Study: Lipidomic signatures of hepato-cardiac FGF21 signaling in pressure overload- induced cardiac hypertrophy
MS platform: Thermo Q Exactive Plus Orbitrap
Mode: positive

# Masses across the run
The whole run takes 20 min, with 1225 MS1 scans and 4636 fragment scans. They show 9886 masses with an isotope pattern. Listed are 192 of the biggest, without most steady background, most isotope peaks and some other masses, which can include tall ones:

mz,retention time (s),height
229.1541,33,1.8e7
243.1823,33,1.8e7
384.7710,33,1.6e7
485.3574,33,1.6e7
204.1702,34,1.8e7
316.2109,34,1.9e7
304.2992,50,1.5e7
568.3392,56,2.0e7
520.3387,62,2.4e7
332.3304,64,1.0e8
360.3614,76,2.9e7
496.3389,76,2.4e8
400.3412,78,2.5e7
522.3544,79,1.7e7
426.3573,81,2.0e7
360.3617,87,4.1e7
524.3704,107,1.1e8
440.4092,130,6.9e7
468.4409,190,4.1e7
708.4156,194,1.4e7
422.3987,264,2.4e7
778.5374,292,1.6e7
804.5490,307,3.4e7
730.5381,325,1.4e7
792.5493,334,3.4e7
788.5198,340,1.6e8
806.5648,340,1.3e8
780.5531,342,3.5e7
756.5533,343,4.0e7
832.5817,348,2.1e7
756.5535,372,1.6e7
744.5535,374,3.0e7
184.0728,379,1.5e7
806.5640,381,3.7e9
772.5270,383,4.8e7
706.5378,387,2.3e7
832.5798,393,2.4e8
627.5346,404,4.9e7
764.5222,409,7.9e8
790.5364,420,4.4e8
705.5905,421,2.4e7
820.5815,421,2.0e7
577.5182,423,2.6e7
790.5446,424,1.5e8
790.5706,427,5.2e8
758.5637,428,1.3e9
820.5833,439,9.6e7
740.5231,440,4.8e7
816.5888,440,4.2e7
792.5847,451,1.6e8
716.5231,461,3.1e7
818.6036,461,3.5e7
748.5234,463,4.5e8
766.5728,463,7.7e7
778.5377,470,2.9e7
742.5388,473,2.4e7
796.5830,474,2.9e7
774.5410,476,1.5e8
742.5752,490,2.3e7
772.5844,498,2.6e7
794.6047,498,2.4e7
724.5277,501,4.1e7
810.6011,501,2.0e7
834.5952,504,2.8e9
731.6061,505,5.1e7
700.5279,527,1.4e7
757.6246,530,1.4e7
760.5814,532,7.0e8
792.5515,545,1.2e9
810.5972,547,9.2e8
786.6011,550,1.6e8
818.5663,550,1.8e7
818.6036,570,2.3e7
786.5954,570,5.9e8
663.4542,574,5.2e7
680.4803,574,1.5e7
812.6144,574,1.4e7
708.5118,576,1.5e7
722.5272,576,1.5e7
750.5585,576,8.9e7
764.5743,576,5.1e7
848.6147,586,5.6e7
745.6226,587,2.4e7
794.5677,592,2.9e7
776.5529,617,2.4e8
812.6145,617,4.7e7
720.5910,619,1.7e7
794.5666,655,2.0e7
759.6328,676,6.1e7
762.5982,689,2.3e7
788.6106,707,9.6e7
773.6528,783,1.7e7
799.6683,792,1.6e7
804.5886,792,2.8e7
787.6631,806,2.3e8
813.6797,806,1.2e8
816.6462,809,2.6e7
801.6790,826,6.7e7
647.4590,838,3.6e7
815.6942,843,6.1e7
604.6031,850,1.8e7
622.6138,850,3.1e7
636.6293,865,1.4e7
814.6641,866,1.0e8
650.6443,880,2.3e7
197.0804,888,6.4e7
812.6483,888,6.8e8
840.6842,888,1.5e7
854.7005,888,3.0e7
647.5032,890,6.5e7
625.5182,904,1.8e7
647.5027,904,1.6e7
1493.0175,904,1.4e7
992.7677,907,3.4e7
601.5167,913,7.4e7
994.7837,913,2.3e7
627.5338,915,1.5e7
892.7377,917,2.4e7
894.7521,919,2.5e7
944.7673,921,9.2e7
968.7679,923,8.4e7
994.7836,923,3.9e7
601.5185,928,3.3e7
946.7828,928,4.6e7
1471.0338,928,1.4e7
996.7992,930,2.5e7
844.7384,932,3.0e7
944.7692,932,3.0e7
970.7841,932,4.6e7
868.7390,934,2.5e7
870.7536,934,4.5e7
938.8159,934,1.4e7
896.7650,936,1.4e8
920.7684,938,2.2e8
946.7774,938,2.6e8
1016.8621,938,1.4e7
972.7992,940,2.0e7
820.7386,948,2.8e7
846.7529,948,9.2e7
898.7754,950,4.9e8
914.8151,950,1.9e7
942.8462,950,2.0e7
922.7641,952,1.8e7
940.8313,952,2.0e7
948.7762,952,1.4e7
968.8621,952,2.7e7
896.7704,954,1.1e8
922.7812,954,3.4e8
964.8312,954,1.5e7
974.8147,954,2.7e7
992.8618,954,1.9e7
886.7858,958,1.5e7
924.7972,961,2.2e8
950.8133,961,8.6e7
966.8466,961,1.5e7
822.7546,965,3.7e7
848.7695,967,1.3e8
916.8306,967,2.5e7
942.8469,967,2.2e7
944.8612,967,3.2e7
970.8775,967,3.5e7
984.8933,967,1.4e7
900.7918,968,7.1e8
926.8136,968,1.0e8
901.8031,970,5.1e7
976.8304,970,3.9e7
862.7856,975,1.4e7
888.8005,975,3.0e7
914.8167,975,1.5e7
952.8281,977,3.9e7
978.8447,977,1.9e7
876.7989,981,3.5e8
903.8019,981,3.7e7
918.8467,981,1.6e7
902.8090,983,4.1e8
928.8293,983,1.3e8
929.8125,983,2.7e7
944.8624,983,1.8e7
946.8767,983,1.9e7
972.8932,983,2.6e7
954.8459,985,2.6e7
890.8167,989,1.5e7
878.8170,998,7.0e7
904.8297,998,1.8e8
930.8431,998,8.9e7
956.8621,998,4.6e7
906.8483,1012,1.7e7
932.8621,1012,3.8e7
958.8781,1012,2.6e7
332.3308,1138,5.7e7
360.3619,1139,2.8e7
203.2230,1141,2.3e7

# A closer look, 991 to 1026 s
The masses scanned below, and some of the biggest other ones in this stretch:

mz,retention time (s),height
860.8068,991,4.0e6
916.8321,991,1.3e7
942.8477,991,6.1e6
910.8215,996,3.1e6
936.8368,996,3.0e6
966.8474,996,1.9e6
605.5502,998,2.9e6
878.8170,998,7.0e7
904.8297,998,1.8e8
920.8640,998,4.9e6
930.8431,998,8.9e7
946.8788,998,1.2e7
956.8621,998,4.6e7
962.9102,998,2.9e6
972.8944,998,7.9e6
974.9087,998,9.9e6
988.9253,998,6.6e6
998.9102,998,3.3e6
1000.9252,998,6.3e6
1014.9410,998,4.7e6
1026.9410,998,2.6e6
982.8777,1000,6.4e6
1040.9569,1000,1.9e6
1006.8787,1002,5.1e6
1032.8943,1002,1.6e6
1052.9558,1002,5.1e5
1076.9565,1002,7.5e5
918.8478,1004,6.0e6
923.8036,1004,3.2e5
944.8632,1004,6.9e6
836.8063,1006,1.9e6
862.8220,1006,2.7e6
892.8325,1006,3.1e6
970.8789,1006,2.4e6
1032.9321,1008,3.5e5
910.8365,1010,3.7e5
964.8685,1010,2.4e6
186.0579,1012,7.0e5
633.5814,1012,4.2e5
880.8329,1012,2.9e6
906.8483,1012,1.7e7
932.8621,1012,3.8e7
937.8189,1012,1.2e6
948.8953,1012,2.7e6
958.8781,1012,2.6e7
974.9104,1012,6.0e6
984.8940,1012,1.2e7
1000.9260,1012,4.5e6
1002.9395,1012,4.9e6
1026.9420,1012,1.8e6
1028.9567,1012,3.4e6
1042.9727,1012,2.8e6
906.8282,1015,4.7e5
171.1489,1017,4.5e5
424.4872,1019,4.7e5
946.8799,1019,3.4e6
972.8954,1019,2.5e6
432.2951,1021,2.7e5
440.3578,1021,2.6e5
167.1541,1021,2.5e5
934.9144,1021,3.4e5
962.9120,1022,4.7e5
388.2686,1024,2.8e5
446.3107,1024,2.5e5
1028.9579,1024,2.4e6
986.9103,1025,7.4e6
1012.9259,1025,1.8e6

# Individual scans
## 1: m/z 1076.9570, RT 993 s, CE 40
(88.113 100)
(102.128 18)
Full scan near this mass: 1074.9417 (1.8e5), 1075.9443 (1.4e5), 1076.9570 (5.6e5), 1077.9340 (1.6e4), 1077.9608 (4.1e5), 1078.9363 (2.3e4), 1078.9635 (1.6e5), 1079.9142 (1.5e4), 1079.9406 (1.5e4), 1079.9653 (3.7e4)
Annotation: Low-mass fragments fit 102.128 C6H16N+, 88.113 C5H14N+.

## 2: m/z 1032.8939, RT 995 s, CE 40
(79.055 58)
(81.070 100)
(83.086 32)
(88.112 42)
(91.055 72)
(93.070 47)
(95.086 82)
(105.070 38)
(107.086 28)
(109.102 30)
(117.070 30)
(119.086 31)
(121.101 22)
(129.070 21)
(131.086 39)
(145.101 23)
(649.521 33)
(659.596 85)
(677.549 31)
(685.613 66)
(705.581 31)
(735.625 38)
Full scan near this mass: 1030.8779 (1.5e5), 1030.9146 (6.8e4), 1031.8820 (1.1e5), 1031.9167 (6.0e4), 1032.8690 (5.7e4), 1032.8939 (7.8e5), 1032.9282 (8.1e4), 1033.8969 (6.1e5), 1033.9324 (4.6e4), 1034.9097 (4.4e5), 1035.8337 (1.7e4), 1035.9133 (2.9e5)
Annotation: Tentative composition C67H118NO6+.
Assigned peaks:
- 79.055 = C6H7+
- 81.070 = C6H9+
- 83.086 = C6H11+
- 91.055 = C7H7+
- 93.070 = C7H9+
- 95.086 = C7H11+
- 105.070 = C8H9+
- 107.086 = C8H11+
- 109.102 = C8H13+
- 117.070 = C9H9+
- 119.086 = C9H11+
- 121.101 = C9H13+
- 129.070 = C10H9+
- 131.086 = C10H11+
- 145.101 = C11H13+
- 649.521 = C43H69O4+
- 659.596 = C43H79O4+
- 677.549 = C45H73O4+
- 685.613 = C45H81O4+
- 705.581 = C47H77O4+

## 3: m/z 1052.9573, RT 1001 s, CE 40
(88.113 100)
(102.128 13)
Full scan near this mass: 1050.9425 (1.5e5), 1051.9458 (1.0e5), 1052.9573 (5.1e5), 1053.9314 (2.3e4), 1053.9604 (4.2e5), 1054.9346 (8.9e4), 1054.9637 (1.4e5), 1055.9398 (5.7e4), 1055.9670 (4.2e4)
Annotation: Low-mass fragments fit 102.128 C6H16N+, 88.113 C5H14N+.

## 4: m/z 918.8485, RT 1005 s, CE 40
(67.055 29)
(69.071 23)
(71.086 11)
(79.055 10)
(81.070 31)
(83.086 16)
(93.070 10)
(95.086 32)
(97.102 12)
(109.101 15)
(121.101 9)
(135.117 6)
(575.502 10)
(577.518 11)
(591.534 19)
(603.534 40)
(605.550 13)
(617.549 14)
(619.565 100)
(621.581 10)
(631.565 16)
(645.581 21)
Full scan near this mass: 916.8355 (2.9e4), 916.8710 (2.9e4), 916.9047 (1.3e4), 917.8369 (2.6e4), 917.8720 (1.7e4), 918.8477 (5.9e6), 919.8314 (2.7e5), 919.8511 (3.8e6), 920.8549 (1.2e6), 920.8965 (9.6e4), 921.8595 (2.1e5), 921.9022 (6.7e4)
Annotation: triacylglycerol; TG 55:2; C58H108O6; [M+NH4]+. Sum composition; the individual chains are not resolved.
Assigned peaks:
- 67.055 = C5H7+
- 69.071 = C5H9+
- 71.086 = C5H11+
- 79.055 = C6H7+
- 81.070 = C6H9+
- 83.086 = C6H11+
- 93.070 = C7H9+
- 95.086 = C7H11+
- 97.102 = C7H13+
- 109.101 = C8H13+
- 121.101 = C9H13+
- 135.117 = C10H15+
- 575.502 = C37H67O4+
- 577.518 = C37H69O4+
- 591.534 = C38H71O4+
- 603.534 = C39H71O4+
- 605.550 = C39H73O4+
- 617.549 = C40H73O4+
- 619.565 = C40H75O4+
- 621.581 = C40H77O4+
- 631.565 = C41H75O4+
- 645.581 = C42H77O4+

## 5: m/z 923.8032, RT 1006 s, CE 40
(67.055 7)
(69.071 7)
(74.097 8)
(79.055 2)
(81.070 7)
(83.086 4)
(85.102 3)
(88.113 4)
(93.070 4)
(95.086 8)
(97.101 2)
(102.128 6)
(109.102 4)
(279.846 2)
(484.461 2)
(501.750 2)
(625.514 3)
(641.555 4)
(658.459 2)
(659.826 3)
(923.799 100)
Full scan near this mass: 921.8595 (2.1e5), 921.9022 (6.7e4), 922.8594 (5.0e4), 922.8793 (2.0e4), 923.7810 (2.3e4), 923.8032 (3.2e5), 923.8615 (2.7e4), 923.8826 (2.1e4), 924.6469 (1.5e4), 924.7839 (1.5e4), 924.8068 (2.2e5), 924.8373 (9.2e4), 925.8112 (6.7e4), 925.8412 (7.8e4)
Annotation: Elutes with scan 4, and together they fit one molecule, C58H108O6, as [M+NH4]+ there and [M+Na]+ here. From this scan alone: Low-mass fragments fit 109.102 C8H13+, 102.128 C6H16N+, 97.101 C7H13+, 95.086 C7H11+, 93.070 C7H9+, 88.113 C5H14N+, 85.102 C6H13+, 83.086 C6H11+, 81.070 C6H9+, 79.055 C6H7+, 74.097 C4H12N+, 69.071 C5H9+, 67.055 C5H7+.

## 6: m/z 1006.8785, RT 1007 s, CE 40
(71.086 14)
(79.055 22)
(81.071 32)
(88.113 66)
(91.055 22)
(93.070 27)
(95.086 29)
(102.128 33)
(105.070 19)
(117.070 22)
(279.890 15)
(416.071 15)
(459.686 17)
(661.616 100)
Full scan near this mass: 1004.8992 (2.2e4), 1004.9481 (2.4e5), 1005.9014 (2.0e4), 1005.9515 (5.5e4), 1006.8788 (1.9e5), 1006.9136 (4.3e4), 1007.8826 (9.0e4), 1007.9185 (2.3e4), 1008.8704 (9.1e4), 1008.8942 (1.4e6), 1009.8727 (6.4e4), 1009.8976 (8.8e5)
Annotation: Tentative composition C65H116NO6+.
Assigned peaks:
- 71.086 = C5H11+
- 79.055 = C6H7+
- 81.071 = C6H9+
- 91.055 = C7H7+
- 93.070 = C7H9+
- 95.086 = C7H11+
- 105.070 = C8H9+
- 117.070 = C9H9+
- 661.616 = C43H81O4+

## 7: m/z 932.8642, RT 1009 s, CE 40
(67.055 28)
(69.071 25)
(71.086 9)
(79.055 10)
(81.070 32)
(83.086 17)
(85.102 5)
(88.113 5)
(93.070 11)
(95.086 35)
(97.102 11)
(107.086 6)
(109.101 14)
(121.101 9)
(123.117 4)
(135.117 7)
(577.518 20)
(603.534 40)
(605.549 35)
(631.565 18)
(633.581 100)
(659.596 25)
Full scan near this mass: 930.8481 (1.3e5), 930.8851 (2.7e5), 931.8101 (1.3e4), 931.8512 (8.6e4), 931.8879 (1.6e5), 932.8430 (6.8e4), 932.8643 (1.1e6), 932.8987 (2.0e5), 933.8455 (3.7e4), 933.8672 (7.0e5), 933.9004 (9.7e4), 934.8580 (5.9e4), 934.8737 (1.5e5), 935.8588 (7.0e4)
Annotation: Level 3: TG 56:2 | C59H110O6 | [M+NH4]+. Only the total of carbons and double bonds is known.
Assigned peaks:
- 67.055 = C5H7+
- 69.071 = C5H9+
- 71.086 = C5H11+
- 79.055 = C6H7+
- 81.070 = C6H9+
- 83.086 = C6H11+
- 85.102 = C6H13+
- 88.113 = C5H14N+
- 93.070 = C7H9+
- 95.086 = C7H11+
- 97.102 = C7H13+
- 107.086 = C8H11+
- 109.101 = C8H13+
- 121.101 = C9H13+
- 123.117 = C9H15+
- 135.117 = C10H15+
- 577.518 = C37H69O4+
- 603.534 = C39H71O4+
- 605.549 = C39H73O4+
- 631.565 = C41H75O4+
- 633.581 = C41H77O4+
- 659.596 = C43H79O4+

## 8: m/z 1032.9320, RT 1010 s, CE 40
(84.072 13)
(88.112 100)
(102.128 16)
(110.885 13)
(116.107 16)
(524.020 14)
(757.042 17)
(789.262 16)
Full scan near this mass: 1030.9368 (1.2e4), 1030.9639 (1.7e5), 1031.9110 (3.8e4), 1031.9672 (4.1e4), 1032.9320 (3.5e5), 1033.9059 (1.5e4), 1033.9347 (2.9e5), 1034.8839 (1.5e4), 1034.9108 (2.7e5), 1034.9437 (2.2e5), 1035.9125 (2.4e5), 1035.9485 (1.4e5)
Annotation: Tentative composition C68H122NO5+. This ion alone may not settle the call.
Assigned peaks:
- 88.112 = C5H14N+
- 102.128 = C6H16N+
- 116.107 = C6H14NO+

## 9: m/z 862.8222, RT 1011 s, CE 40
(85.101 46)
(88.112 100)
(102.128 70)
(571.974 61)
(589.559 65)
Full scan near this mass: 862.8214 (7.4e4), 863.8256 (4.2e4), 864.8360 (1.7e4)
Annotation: Ion formula C55H108NO5+; adduct and structure open. Class: Glycerolipids. This scan alone may not settle the call.
Assigned peaks:
- 85.101 = C6H13+
- 589.559 = C39H73O3+

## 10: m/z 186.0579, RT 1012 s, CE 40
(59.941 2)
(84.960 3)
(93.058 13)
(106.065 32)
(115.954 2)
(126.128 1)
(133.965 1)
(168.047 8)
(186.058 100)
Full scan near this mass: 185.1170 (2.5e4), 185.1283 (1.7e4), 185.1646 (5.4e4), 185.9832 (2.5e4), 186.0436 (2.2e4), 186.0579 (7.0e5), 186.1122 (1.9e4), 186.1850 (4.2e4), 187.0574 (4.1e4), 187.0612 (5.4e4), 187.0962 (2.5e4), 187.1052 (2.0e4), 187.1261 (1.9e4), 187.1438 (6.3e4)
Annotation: Tentative composition C8H12NO2S+. This spectrum alone may not be enough to confirm it.
Assigned peaks:
- 93.058 = C6H7N+•
- 106.065 = C7H8N+ (loss of CH4O2S)
- 168.047 = C8H10NOS+ (loss of H2O)
- 186.058 = C8H12NO2S+ (precursor)

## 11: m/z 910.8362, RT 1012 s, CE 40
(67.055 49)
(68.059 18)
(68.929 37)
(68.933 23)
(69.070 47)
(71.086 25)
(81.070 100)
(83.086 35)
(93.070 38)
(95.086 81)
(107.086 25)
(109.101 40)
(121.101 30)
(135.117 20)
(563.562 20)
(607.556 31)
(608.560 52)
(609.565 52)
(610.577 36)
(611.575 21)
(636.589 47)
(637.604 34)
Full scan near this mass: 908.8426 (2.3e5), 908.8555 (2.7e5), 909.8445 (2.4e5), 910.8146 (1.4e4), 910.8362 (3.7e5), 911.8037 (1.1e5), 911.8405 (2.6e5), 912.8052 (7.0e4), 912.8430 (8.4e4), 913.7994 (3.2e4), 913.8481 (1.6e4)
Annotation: Low-mass fragments fit 135.117 C10H15+, 121.101 C9H13+, 109.101 C8H13+, 107.086 C8H11+, 95.086 C7H11+, 93.070 C7H9+, 83.086 C6H11+, 81.070 C6H9+, 71.086 C5H11+, 69.070 C5H9+, 67.055 C5H7+.

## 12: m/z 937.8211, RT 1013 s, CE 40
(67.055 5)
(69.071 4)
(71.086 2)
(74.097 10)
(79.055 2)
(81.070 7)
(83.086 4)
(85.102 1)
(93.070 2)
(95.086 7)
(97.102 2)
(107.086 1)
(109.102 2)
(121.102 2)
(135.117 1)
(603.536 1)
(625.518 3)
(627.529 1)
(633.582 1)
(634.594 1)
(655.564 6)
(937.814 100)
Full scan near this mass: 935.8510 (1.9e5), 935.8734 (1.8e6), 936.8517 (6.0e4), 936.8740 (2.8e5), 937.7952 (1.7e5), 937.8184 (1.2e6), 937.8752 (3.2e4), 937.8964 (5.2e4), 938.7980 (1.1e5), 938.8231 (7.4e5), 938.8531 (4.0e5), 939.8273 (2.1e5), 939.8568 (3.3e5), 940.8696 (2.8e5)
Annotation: Elutes with scan 7, and together they fit one molecule, C59H110O6, as [M+NH4]+ there and [M+Na]+ here. From this scan alone: Low-mass fragments fit 135.117 C10H15+, 121.102 C9H13+, 109.102 C8H13+, 107.086 C8H11+, 97.102 C7H13+, 95.086 C7H11+, 93.070 C7H9+, 85.102 C6H13+, 83.086 C6H11+, 81.070 C6H9+, 79.055 C6H7+, 74.097 C4H12N+, 71.086 C5H11+, 69.071 C5H9+, 67.055 C5H7+.

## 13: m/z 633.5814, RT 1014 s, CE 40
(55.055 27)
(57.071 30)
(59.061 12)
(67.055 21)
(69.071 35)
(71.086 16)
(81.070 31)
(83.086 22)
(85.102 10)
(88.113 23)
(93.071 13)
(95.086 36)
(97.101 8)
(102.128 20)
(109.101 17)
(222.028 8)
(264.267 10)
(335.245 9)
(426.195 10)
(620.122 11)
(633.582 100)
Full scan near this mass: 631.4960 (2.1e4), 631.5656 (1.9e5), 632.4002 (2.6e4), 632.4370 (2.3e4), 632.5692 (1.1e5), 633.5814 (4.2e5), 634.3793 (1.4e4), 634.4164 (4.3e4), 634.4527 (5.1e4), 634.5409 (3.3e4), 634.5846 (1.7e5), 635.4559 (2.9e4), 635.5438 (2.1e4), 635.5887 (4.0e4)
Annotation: Elutes with scan 7, whose fragments include this mass, so it may be a piece formed before the scan. Going by this scan only: Tentative composition C41H77O4+.
Assigned peaks:
- 55.055 = C4H7+
- 57.071 = C4H9+
- 67.055 = C5H7+
- 69.071 = C5H9+
- 71.086 = C5H11+
- 81.070 = C6H9+
- 83.086 = C6H11+
- 85.102 = C6H13+
- 93.071 = C7H9+
- 95.086 = C7H11+
- 97.101 = C7H13+
- 109.101 = C8H13+
- 633.582 = C41H77O4+ (precursor)

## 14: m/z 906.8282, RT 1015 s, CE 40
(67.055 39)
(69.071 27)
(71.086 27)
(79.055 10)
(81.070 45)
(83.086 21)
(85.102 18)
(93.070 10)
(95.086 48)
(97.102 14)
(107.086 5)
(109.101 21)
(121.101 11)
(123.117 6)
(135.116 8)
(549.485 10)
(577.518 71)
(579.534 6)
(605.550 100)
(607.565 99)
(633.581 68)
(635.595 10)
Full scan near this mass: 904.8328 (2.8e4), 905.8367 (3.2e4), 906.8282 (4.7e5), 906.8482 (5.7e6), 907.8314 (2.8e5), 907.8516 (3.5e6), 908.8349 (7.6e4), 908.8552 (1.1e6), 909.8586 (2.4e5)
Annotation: Tentative composition C57H110NO6+. The spectrum may be mixed.

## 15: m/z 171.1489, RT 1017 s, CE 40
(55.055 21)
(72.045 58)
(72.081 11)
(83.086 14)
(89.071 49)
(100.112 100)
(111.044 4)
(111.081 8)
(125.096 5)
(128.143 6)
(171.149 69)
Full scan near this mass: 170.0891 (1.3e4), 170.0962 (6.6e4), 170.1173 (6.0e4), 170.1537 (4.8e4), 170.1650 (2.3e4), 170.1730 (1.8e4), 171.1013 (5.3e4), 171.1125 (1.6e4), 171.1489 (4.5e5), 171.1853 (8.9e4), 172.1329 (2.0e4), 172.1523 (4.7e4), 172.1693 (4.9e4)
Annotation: Likely formula C9H18N2O ([M+H]+, ion C9H19N2O+).
Assigned peaks:
- 55.055 = C4H7+
- 72.045 = C3H6NO+ (loss of C6H13N)
- 72.081 = C4H10N+ (loss of C5H9NO)
- 83.086 = C6H11+ (loss of C3H8N2O)
- 89.071 = C3H9N2O+ (loss of C6H10)
- 100.112 = C6H14N+ (loss of C3H5NO)
- 111.081 = C7H11O+ (loss of C2H8N2)
- 125.096 = C8H13O+ (loss of CH6N2)
- 128.143 = C8H18N+ (loss of HNCO)
- 171.149 = C9H19N2O+ (precursor)

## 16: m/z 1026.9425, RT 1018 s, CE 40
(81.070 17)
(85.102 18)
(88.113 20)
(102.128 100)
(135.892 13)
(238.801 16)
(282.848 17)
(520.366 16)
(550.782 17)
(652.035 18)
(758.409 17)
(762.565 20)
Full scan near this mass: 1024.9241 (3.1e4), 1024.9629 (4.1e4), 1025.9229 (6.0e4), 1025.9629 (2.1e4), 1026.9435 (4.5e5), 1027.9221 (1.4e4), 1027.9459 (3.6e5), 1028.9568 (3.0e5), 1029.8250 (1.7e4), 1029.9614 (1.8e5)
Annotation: Ion formula C66H124NO6+; adduct and structure open. Class: Glycerolipids. This scan alone may not settle the call.
Assigned peaks:
- 81.070 = C6H9+
- 85.102 = C6H13+

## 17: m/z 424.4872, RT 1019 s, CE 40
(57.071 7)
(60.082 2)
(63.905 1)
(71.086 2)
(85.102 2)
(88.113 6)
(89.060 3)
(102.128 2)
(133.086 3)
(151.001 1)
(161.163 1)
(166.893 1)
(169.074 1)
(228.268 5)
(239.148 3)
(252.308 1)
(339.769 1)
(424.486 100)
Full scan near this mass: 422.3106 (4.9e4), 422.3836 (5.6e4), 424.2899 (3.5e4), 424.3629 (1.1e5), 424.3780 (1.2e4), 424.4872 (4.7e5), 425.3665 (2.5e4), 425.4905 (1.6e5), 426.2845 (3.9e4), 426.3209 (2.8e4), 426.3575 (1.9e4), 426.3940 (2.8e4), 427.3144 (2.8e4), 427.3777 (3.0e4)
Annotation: Tentative composition C29H62N+. This spectrum alone may not be enough to confirm it.
Chance of each structure:
- N-methyl-N-tetradecyltetradecan-1-amine, CCCCCCCCCCCCCCN(C)CCCCCCCCCCCCCC as [M+H]+ (0.07)
- butyl-didodecyl-methylazanium, CCCCCCCCCCCC[N+](C)(CCCC)CCCCCCCCCCCC as [M]+ (0.03)
- something else (0.90)
Assigned peaks:
- 57.071 = C4H9+
- 60.082 = C3H10N+
- 71.086 = C5H11+
- 85.102 = C6H13+
- 88.113 = C5H14N+
- 102.128 = C6H16N+
- 228.268 = C15H34N+
- 424.486 = C29H62N+ (precursor)

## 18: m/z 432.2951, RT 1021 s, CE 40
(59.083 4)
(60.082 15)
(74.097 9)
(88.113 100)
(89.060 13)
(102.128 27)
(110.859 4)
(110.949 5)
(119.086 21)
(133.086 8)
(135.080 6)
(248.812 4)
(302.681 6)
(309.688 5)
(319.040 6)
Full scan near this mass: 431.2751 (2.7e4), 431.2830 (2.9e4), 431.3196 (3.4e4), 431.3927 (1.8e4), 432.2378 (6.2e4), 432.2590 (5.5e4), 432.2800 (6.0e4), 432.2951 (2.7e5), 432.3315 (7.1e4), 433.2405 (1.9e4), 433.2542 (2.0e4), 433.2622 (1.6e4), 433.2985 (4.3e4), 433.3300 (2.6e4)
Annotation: Ranked ion formulas (unconfirmed): C22H42NO7+ 0.74. If C22H42NO7+: assigned ions: 135.080 C9H11O+, 133.086 C6H13O3+, 119.086 C9H11+, 102.128 C6H16N+, 89.060 C4H9O2+, 88.113 C5H14N+, 74.097 C4H12N+, 60.082 C3H10N+. The spectrum may be mixed.

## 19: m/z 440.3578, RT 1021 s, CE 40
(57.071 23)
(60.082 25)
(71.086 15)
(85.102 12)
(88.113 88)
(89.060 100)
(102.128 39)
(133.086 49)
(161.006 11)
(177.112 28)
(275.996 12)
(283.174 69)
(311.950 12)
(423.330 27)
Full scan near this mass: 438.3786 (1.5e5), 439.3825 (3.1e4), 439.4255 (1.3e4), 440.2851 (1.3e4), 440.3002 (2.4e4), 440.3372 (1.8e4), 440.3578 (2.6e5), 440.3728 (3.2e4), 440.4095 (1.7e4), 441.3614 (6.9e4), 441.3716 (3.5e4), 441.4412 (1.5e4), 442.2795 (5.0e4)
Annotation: Tentative composition C22H50NO7+. Class: Organooxygen compounds.
Assigned peaks:
- 57.071 = C4H9+
- 71.086 = C5H11+
- 85.102 = C6H13+
- 89.060 = C4H9O2+
- 133.086 = C6H13O3+
- 177.112 = C8H17O4+

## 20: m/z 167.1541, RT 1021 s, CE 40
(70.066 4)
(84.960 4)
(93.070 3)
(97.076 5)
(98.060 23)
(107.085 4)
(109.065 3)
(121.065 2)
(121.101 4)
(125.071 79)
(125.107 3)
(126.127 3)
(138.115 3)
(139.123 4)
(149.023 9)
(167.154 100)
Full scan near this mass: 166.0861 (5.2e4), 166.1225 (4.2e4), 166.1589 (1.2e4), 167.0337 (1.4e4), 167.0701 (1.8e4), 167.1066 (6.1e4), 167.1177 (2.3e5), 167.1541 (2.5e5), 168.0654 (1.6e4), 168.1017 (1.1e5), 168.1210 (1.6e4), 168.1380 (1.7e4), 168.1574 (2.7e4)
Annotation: Tentative composition C10H19N2+. The spectrum may be mixed.

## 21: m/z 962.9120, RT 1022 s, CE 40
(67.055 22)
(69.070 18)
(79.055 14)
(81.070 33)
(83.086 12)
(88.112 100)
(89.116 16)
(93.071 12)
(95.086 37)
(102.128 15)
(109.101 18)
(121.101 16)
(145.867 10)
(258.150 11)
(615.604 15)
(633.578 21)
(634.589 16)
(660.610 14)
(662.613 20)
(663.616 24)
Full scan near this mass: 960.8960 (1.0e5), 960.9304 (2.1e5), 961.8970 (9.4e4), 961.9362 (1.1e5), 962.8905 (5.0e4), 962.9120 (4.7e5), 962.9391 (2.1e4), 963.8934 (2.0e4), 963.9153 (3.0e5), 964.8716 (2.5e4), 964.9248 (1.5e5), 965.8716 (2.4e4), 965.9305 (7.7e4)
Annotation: Tentative composition C61H120NO6+. This scan alone may not settle the call.
Assigned peaks:
- 67.055 = C5H7+
- 69.070 = C5H9+
- 79.055 = C6H7+
- 81.070 = C6H9+
- 83.086 = C6H11+
- 93.071 = C7H9+
- 95.086 = C7H11+
- 109.101 = C8H13+
- 121.101 = C9H13+
- 258.150 = C16H20NO2+
- 660.610 = C43H80O4+•
- 662.613 = C42H80NO4+

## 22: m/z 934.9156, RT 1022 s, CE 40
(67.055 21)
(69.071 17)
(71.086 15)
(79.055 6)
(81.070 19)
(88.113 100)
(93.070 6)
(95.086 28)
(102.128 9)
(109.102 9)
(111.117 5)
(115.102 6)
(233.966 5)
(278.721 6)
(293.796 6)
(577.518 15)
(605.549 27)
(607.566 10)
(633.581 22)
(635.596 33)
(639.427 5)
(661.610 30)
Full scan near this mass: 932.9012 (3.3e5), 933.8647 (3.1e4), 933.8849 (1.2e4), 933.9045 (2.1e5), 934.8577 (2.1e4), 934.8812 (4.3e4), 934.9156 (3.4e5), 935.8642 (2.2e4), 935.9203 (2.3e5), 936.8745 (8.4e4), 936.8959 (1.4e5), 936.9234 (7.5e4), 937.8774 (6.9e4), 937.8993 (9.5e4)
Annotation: Low-mass fragments fit 111.117 C8H15+, 109.102 C8H13+, 102.128 C6H16N+, 95.086 C7H11+, 93.070 C7H9+, 88.113 C5H14N+, 81.070 C6H9+, 79.055 C6H7+, 71.086 C5H11+, 69.071 C5H9+, 67.055 C5H7+.

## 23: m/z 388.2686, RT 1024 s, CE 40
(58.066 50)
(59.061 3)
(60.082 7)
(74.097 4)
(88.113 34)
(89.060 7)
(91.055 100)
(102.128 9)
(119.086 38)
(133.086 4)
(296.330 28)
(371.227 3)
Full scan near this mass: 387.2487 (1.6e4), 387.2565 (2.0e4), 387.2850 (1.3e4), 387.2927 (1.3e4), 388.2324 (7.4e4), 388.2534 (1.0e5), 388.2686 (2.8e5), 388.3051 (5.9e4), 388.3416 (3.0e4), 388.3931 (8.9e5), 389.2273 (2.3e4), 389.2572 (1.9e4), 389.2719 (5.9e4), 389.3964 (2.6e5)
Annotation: Ranked ion formulas (unconfirmed): C20H38NO6+ 0.85. If C20H38NO6+: fragments: 119.086 C9H11+, 102.128 C6H16N+, 91.055 C7H7+, 89.060 C4H9O2+, 88.113 C5H14N+, 60.082 C3H10N+, 58.066 C3H8N+. The spectrum may be mixed.

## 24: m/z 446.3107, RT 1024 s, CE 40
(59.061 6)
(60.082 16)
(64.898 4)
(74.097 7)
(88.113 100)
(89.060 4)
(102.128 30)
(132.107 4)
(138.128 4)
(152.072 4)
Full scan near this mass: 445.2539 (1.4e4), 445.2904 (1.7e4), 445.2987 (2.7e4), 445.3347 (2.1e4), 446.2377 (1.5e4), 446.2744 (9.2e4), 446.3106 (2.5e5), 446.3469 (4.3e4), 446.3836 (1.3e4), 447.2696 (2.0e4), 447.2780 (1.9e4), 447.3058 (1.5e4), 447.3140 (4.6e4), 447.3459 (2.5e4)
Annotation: Ranked ion formulas (unconfirmed): C23H44NO7+ 0.74. If C23H44NO7+: assigned ions: 102.128 C6H16N+, 89.060 C4H9O2+, 88.113 C5H14N+, 74.097 C4H12N+, 60.082 C3H10N+.

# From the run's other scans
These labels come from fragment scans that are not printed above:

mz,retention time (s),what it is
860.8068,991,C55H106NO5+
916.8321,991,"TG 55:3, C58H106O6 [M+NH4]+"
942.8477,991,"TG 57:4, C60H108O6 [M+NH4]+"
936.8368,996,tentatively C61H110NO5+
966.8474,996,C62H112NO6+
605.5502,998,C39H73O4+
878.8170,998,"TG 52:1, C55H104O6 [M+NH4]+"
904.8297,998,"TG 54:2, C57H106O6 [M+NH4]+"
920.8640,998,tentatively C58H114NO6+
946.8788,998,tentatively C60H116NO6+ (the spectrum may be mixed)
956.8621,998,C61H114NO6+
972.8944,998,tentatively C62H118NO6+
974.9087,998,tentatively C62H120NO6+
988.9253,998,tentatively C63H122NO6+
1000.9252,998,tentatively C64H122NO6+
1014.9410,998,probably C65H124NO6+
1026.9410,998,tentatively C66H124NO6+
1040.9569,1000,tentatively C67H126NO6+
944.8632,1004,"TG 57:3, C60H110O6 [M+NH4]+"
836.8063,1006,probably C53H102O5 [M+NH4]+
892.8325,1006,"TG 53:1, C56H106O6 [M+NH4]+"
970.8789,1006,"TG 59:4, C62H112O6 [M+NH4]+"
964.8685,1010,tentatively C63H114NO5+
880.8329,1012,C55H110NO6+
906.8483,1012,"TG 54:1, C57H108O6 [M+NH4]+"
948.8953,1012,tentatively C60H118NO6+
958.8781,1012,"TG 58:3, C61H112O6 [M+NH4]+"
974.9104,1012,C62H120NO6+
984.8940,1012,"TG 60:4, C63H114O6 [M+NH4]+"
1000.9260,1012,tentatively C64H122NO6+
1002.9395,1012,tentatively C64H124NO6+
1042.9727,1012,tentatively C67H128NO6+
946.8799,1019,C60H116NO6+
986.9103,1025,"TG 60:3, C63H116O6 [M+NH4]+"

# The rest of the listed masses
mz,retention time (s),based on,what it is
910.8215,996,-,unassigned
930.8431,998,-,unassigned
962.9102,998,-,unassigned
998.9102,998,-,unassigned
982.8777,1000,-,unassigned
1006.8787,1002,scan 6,tentatively C65H116NO6+
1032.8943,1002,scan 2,tentatively C67H118NO6+
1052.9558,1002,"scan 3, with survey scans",probably an isotope peak of 1050.9409
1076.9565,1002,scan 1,unassigned
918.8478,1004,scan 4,"TG 55:2, C58H108O6 [M+NH4]+"
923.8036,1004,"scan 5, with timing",probably [M+Na]+ of the molecule that gives 918.8478 (TG 55:2)
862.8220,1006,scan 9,probably C55H108NO5+
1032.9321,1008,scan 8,tentatively C68H122NO5+
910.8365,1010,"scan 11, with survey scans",probably an isotope peak of 907.8322
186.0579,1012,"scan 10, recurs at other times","tentatively C8H12NO2S+ (perhaps background, or a peak's tail)"
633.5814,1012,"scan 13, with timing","C41H77O4+, probably an in-source fragment of the molecule that gives 932.8621 (TG 56:2)"
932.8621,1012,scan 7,"TG 56:2, C59H110O6 [M+NH4]+"
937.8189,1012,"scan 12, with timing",probably [M+Na]+ of the molecule that gives 932.8621 (TG 56:2)
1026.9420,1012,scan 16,probably C66H124NO6+
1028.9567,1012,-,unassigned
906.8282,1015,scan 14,perhaps an isotope peak of C57H110NO6+
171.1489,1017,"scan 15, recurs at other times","probably C9H18N2O [M+H]+ (perhaps background, or a peak's tail)"
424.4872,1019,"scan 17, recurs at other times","tentatively C29H62N+ (perhaps background, or a peak's tail)"
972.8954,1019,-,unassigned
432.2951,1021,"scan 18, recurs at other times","unassigned (perhaps background, or a peak's tail)"
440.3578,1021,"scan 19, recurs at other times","tentatively C22H50NO7+ (perhaps background, or a peak's tail)"
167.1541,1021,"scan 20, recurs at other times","tentatively C10H19N2+ (the spectrum may be mixed) (perhaps background, or a peak's tail)"
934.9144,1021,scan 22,unassigned
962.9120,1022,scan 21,tentatively C61H120NO6+
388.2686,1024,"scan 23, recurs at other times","unassigned (perhaps background, or a peak's tail)"
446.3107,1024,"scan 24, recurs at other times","unassigned (perhaps background, or a peak's tail)"
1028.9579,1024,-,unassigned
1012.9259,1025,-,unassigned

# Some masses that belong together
- At 1004 s, 2 masses probably come from one molecule, TG 55:2 (C58H108O6): 918.8478 [M+NH4]+ and 923.8036 [M+Na]+.
- At 1012 s, 3 masses probably come from one molecule, TG 56:2 (C59H110O6): 932.8621 [M+NH4]+, 937.8189 [M+Na]+ and 633.5814 fragment.